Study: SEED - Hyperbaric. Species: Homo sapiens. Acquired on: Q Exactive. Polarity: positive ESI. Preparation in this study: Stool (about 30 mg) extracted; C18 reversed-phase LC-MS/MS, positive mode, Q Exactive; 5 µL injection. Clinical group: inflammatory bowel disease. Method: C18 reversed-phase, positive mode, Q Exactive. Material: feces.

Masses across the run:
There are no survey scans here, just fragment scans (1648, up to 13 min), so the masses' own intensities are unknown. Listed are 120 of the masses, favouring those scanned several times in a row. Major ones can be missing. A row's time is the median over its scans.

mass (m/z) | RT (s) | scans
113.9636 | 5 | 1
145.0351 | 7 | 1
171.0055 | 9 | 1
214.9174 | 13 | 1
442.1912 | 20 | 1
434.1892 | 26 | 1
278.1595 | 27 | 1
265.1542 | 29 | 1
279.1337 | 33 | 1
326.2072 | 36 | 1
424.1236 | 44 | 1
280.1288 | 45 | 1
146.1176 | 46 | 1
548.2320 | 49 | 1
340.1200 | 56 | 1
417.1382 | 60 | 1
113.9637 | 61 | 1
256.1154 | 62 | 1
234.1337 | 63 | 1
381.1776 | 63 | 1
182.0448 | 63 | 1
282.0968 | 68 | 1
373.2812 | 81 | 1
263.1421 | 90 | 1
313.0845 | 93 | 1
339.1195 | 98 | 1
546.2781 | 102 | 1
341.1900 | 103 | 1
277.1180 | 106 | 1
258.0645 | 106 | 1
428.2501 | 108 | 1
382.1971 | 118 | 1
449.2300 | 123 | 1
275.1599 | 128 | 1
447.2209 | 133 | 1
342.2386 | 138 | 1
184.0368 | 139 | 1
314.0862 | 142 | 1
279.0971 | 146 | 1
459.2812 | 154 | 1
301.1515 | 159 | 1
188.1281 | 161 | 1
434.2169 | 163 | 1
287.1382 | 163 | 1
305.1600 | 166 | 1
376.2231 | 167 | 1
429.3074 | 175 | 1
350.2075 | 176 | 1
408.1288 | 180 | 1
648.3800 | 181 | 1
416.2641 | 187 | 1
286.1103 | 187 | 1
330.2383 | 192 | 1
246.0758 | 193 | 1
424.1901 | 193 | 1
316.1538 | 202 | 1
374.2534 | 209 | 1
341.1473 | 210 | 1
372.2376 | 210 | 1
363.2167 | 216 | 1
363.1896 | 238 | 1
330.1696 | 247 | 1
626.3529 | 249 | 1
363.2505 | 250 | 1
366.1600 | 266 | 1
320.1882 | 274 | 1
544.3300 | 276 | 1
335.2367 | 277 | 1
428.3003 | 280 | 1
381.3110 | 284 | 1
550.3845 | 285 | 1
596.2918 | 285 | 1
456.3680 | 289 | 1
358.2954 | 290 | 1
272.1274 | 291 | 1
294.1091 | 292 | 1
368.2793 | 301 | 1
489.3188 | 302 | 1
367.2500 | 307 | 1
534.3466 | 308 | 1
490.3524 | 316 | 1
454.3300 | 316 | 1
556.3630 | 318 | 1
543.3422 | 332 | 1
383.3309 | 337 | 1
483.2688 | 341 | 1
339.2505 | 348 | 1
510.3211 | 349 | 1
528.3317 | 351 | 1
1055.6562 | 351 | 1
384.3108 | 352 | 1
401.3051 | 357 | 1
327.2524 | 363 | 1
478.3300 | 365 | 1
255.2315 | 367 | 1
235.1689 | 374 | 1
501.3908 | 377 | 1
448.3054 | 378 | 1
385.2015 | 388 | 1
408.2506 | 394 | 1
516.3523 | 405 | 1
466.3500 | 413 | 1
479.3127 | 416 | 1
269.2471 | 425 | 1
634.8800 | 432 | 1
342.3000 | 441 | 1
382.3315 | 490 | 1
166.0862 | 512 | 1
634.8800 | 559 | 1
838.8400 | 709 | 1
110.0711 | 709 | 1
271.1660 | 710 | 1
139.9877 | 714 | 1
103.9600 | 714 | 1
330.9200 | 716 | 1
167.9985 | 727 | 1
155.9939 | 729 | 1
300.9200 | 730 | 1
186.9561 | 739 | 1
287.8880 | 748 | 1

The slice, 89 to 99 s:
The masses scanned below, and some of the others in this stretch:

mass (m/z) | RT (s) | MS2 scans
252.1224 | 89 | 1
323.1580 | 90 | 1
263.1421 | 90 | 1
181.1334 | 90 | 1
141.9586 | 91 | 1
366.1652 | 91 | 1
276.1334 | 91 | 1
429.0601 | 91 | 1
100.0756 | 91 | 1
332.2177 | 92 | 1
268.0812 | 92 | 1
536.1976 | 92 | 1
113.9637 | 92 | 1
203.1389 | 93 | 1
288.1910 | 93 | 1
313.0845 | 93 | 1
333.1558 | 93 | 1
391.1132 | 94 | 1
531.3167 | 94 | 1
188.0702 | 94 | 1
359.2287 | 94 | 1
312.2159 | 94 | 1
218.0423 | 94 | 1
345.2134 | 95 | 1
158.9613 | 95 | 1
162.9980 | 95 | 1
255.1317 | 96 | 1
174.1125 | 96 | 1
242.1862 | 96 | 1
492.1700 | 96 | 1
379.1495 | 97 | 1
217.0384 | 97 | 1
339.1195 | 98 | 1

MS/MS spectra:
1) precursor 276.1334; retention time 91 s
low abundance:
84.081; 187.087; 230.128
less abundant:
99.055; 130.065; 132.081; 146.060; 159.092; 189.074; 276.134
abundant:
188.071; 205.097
Likely Alanyl-tryptophan, CC(N)C(=O)NC(Cc1c[nH]c2ccccc12)C(=O)O or a close isomer (C14H17N3O3, [M+H]+). Likely class: Carboxylic acids and derivatives.

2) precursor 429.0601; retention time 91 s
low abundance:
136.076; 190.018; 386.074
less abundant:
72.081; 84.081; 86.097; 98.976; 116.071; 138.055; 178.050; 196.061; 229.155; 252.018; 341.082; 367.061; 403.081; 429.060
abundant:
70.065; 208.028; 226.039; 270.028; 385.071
Neutral losses: CO2 to 385.071. By mass alone: 138.055 C7H8NO2+, 116.071 C5H10NO2+, 86.097 C5H12N+, 84.081 C5H10N+, 70.065 C4H8N+.

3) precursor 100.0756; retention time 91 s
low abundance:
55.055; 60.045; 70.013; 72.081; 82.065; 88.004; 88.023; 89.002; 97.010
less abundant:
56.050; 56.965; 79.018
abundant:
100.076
Ion formula probably C5H10NO+. Possibly formed in the source.

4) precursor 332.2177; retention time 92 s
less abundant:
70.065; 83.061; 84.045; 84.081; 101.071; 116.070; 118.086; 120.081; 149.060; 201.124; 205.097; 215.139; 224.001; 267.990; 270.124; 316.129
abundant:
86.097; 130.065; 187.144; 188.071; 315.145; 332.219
Likely formula C15H29N3O5 ([M+H]+, ion C15H30N3O5+).

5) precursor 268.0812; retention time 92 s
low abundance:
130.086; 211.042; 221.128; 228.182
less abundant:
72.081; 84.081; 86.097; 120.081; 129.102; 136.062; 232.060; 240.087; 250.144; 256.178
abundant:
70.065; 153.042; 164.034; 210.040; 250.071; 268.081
Likely formula C12H13NO6 ([M+H]+, ion C12H14NO6+).
Ranked candidates for C12H13NO6 [M+H]+: 23% CC(=O)CC(Nc1cc(C(=O)O)ccc1O)C(=O)O (in silico) | 77% other

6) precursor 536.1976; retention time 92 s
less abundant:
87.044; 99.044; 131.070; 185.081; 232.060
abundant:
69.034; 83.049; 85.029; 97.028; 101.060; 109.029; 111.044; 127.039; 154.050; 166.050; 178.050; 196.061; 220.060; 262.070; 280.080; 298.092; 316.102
Ion formula probably C22H34NO14+.

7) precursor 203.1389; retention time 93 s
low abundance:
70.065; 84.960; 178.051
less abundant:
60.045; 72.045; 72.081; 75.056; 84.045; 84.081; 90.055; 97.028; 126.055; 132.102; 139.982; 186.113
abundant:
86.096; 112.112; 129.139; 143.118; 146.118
Likely formula C9H18N2O3 ([M+H]+, ion C9H19N2O3+). Likely class: Carboxylic acids and derivatives.
Ranked candidates for C9H18N2O3 [M+H]+: 11% methyl (2S,3S)-2-[(2-aminoacetyl)amino]-3-methylpentanoate, CCC(C)C(NC(=O)CN)C(=O)OC | 89% other

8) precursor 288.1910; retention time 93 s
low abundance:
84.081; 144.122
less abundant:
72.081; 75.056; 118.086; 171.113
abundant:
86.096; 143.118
Likely formula C13H25N3O4 ([M+H]+, ion C13H26N3O4+).
Ranked candidates for C13H25N3O4 [M+H]+: 23% Gly-Ile-Val, CCC(C)C(NC(=O)CN)C(=O)NC(C(=O)O)C(C)C | 7% Gly-Leu-Val, CC(C)CC(NC(=O)CN)C(=O)NC(C(=O)O)C(C)C | 70% other

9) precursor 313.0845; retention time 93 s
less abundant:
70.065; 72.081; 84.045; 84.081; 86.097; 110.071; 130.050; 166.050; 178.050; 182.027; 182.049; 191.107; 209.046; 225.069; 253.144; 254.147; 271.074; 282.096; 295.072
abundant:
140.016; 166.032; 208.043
Likely Acetaminophen mercapturate, CC(=O)Nc1ccc(O)c(SCC(NC(C)=O)C(=O)O)c1 (C13H16N2O5S, [M+H]+). Likely class: Carboxylic acids and derivatives.
Ranked candidates for C13H16N2O5S [M+H]+: 71% Acetaminophen mercapturate, CC(=O)Nc1ccc(O)c(SCC(NC(C)=O)C(=O)O)c1 | 29% other

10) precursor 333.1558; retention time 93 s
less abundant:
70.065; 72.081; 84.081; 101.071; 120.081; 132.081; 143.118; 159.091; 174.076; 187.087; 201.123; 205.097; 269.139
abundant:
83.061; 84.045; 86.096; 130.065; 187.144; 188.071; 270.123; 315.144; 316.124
Tentatively Glutaminyl-tryptophan, NC(=O)CCC(N)C(=O)NC(Cc1c[nH]c2ccccc12)C(=O)O or a related isomer (C16H20N4O4, [M+H]+). Likely class: Carboxylic acids and derivatives.

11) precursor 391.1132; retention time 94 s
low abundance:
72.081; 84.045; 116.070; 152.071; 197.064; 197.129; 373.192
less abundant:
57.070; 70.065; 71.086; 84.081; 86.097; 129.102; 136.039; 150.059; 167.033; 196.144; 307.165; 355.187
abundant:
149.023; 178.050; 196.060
Possibly a dimer of the ion at 196.060. Tentative formulas, best first: C18H19N2O8+, score 0.68. Top candidate: [M+H]+ of C18H18N2O8. By mass alone: 129.102 C6H13N2O+, 86.097 C5H12N+, 84.081 C5H10N+, 71.086 C5H11+, 70.065 C4H8N+.

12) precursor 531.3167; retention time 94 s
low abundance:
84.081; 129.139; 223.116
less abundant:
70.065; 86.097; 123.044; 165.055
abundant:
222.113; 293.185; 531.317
Likely Kukoamine A, O=C(CCc1ccc(O)c(O)c1)NCCCNCCCCNCCCNC(=O)CCc1ccc(O)c(O)c1 (C28H42N4O6, [M+H]+). Likely class: Phenols.
Ranked candidates for C28H42N4O6 [M+H]+: 81% Kukoamine A, O=C(CCc1ccc(O)c(O)c1)NCCCNCCCCNCCCNC(=O)CCc1ccc(O)c(O)c1 | 14% Kukoamine B, NCCCN(CCCCNCCCNC(=O)CCc1ccc(O)c(O)c1)C(=O)CCc1ccc(O)c(O)c1 | 5% other

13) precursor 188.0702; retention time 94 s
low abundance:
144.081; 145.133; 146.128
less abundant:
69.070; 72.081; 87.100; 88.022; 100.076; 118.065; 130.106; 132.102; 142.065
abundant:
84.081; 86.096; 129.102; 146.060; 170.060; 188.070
Composition C11H10NO2+; not identified further.

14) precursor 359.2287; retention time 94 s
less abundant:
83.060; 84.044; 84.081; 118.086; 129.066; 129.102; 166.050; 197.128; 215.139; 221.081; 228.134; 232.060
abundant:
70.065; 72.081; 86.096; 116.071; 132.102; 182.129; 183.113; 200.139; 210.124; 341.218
Tentatively Gln-Val-Leu, CC(C)CC(NC(=O)C(NC(=O)C(N)CCC(N)=O)C(C)C)C(=O)O or a related isomer (C16H30N4O5, [M+H]+).
Ranked candidates for C16H30N4O5 [M+H]+: 33% Gln-Val-Leu, CC(C)CC(NC(=O)C(NC(=O)C(N)CCC(N)=O)C(C)C)C(=O)O | 12% Gln-Val-Ile, CCC(C)C(NC(=O)C(NC(=O)C(N)CCC(N)=O)C(C)C)C(=O)O | 55% other

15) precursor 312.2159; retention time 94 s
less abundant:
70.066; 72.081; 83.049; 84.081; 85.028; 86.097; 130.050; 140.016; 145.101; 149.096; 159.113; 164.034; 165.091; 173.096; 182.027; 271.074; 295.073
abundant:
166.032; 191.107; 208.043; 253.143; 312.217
Neutral losses: C3H9N to 253.143. By mass alone: 149.096 C10H13O+, 86.097 C5H12N+, 85.028 C4H5O2+, 84.081 C5H10N+, 72.081 C4H10N+.

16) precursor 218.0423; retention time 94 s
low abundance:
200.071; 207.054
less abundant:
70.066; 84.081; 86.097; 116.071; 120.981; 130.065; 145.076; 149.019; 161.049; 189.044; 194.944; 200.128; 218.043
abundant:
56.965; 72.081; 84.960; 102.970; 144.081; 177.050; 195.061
Composition C9H9NNaO4+; not identified further. Another ion of the same compound would help confirm this. Much of the strong signal is not assigned to this ion.

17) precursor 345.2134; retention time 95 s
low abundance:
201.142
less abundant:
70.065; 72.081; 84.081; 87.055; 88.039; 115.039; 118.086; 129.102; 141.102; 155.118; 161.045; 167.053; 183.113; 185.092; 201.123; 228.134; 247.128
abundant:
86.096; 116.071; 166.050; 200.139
Tentatively Asn-Ile-Val, CCC(C)C(NC(=O)C(N)CC(N)=O)C(=O)NC(C(=O)O)C(C)C or a related isomer (C15H28N4O5, [M+H]+).
Ranked candidates for C15H28N4O5 [M+H]+: 29% Asn-Ile-Val, CCC(C)C(NC(=O)C(N)CC(N)=O)C(=O)NC(C(=O)O)C(C)C | 7% Asn-Leu-Val, CC(C)CC(NC(=O)C(N)CC(N)=O)C(=O)NC(C(=O)O)C(C)C | 64% other

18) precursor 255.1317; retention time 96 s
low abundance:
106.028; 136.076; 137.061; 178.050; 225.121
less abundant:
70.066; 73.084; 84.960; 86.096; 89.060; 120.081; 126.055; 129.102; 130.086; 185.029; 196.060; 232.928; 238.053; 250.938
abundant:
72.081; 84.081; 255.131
Likely formula C10H20N2O4 ([M+Na]+, ion C10H20N2NaO4+). Likely class: Carboxylic acids and derivatives. Another ion of the same compound would help confirm this.

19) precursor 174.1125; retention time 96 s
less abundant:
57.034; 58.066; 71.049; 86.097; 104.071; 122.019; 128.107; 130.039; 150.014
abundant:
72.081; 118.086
Likely formula C8H15NO3 ([M+H]+, ion C8H16NO3+). Likely class: Carboxylic acids and derivatives.

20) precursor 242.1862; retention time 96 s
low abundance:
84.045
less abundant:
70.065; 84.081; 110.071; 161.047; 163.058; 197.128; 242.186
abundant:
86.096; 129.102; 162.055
Composition C12H24N3O2+; not identified further. Likely class: Carboxylic acids and derivatives.
Ranked candidates: 8% isoleucyl-lysine, CCC(C)C(N)C(=O)NC(CCCCN)C(=O)O as [M+H-H2O]+ | 8% 3-(4-aminobutyl)-6-(2-methylpropyl)piperazine-2,5-dione, CC(C)CC1NC(=O)C(CCCCN)NC1=O as [M+H]+ | 84% other

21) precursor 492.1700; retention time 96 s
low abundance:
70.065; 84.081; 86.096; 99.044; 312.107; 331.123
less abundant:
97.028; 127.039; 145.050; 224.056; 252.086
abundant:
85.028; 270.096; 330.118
Ion formula probably C20H30NO13+.

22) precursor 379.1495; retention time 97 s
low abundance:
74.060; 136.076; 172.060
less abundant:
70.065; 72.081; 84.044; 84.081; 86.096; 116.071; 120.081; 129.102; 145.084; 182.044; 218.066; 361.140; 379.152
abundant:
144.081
Likely formula C18H22N2O7 ([M+H]+, ion C18H23N2O7+).

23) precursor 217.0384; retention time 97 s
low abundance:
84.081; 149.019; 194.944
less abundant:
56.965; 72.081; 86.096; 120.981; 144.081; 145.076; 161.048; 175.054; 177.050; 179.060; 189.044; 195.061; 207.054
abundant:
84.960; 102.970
No confident match or formula.

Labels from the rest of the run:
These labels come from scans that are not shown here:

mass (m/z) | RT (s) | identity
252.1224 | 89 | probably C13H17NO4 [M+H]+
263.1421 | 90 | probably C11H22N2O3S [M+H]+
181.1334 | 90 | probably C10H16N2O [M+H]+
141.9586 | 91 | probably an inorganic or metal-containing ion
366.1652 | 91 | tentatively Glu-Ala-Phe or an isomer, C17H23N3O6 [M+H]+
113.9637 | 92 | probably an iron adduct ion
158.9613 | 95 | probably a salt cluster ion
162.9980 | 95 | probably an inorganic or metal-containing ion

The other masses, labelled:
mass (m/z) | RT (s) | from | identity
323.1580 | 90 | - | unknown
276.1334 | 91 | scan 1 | likely Alanyl-tryptophan or an isomer, C14H17N3O3 [M+H]+
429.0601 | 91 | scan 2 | unknown
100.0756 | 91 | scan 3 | tentatively C5H10NO+
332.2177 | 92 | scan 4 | probably C15H29N3O5 [M+H]+
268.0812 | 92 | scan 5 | probably C12H13NO6 [M+H]+
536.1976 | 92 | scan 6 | tentatively C22H34NO14+
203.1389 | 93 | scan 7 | probably C9H18N2O3 [M+H]+
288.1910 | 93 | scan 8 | probably C13H25N3O4 [M+H]+
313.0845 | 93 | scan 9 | likely Acetaminophen mercapturate, C13H16N2O5S [M+H]+
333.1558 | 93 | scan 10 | tentatively Glutaminyl-tryptophan or an isomer, C16H20N4O4 [M+H]+
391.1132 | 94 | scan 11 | unknown
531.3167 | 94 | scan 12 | likely Kukoamine A, C28H42N4O6 [M+H]+
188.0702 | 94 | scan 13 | probably C11H10NO2+
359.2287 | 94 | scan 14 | tentatively Gln-Val-Leu or an isomer, C16H30N4O5 [M+H]+
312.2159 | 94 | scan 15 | unknown
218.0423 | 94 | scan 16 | probably C9H9NNaO4+ (the spectrum may be mixed)
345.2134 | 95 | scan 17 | tentatively Asn-Ile-Val or an isomer, C15H28N4O5 [M+H]+
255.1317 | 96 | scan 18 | probably C10H20N2O4 [M+Na]+
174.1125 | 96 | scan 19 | probably C8H15NO3 [M+H]+
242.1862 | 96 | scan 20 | C12H24N3O2+
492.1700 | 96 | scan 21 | tentatively C20H30NO13+
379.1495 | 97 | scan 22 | probably C18H22N2O7 [M+H]+
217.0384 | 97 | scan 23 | unknown
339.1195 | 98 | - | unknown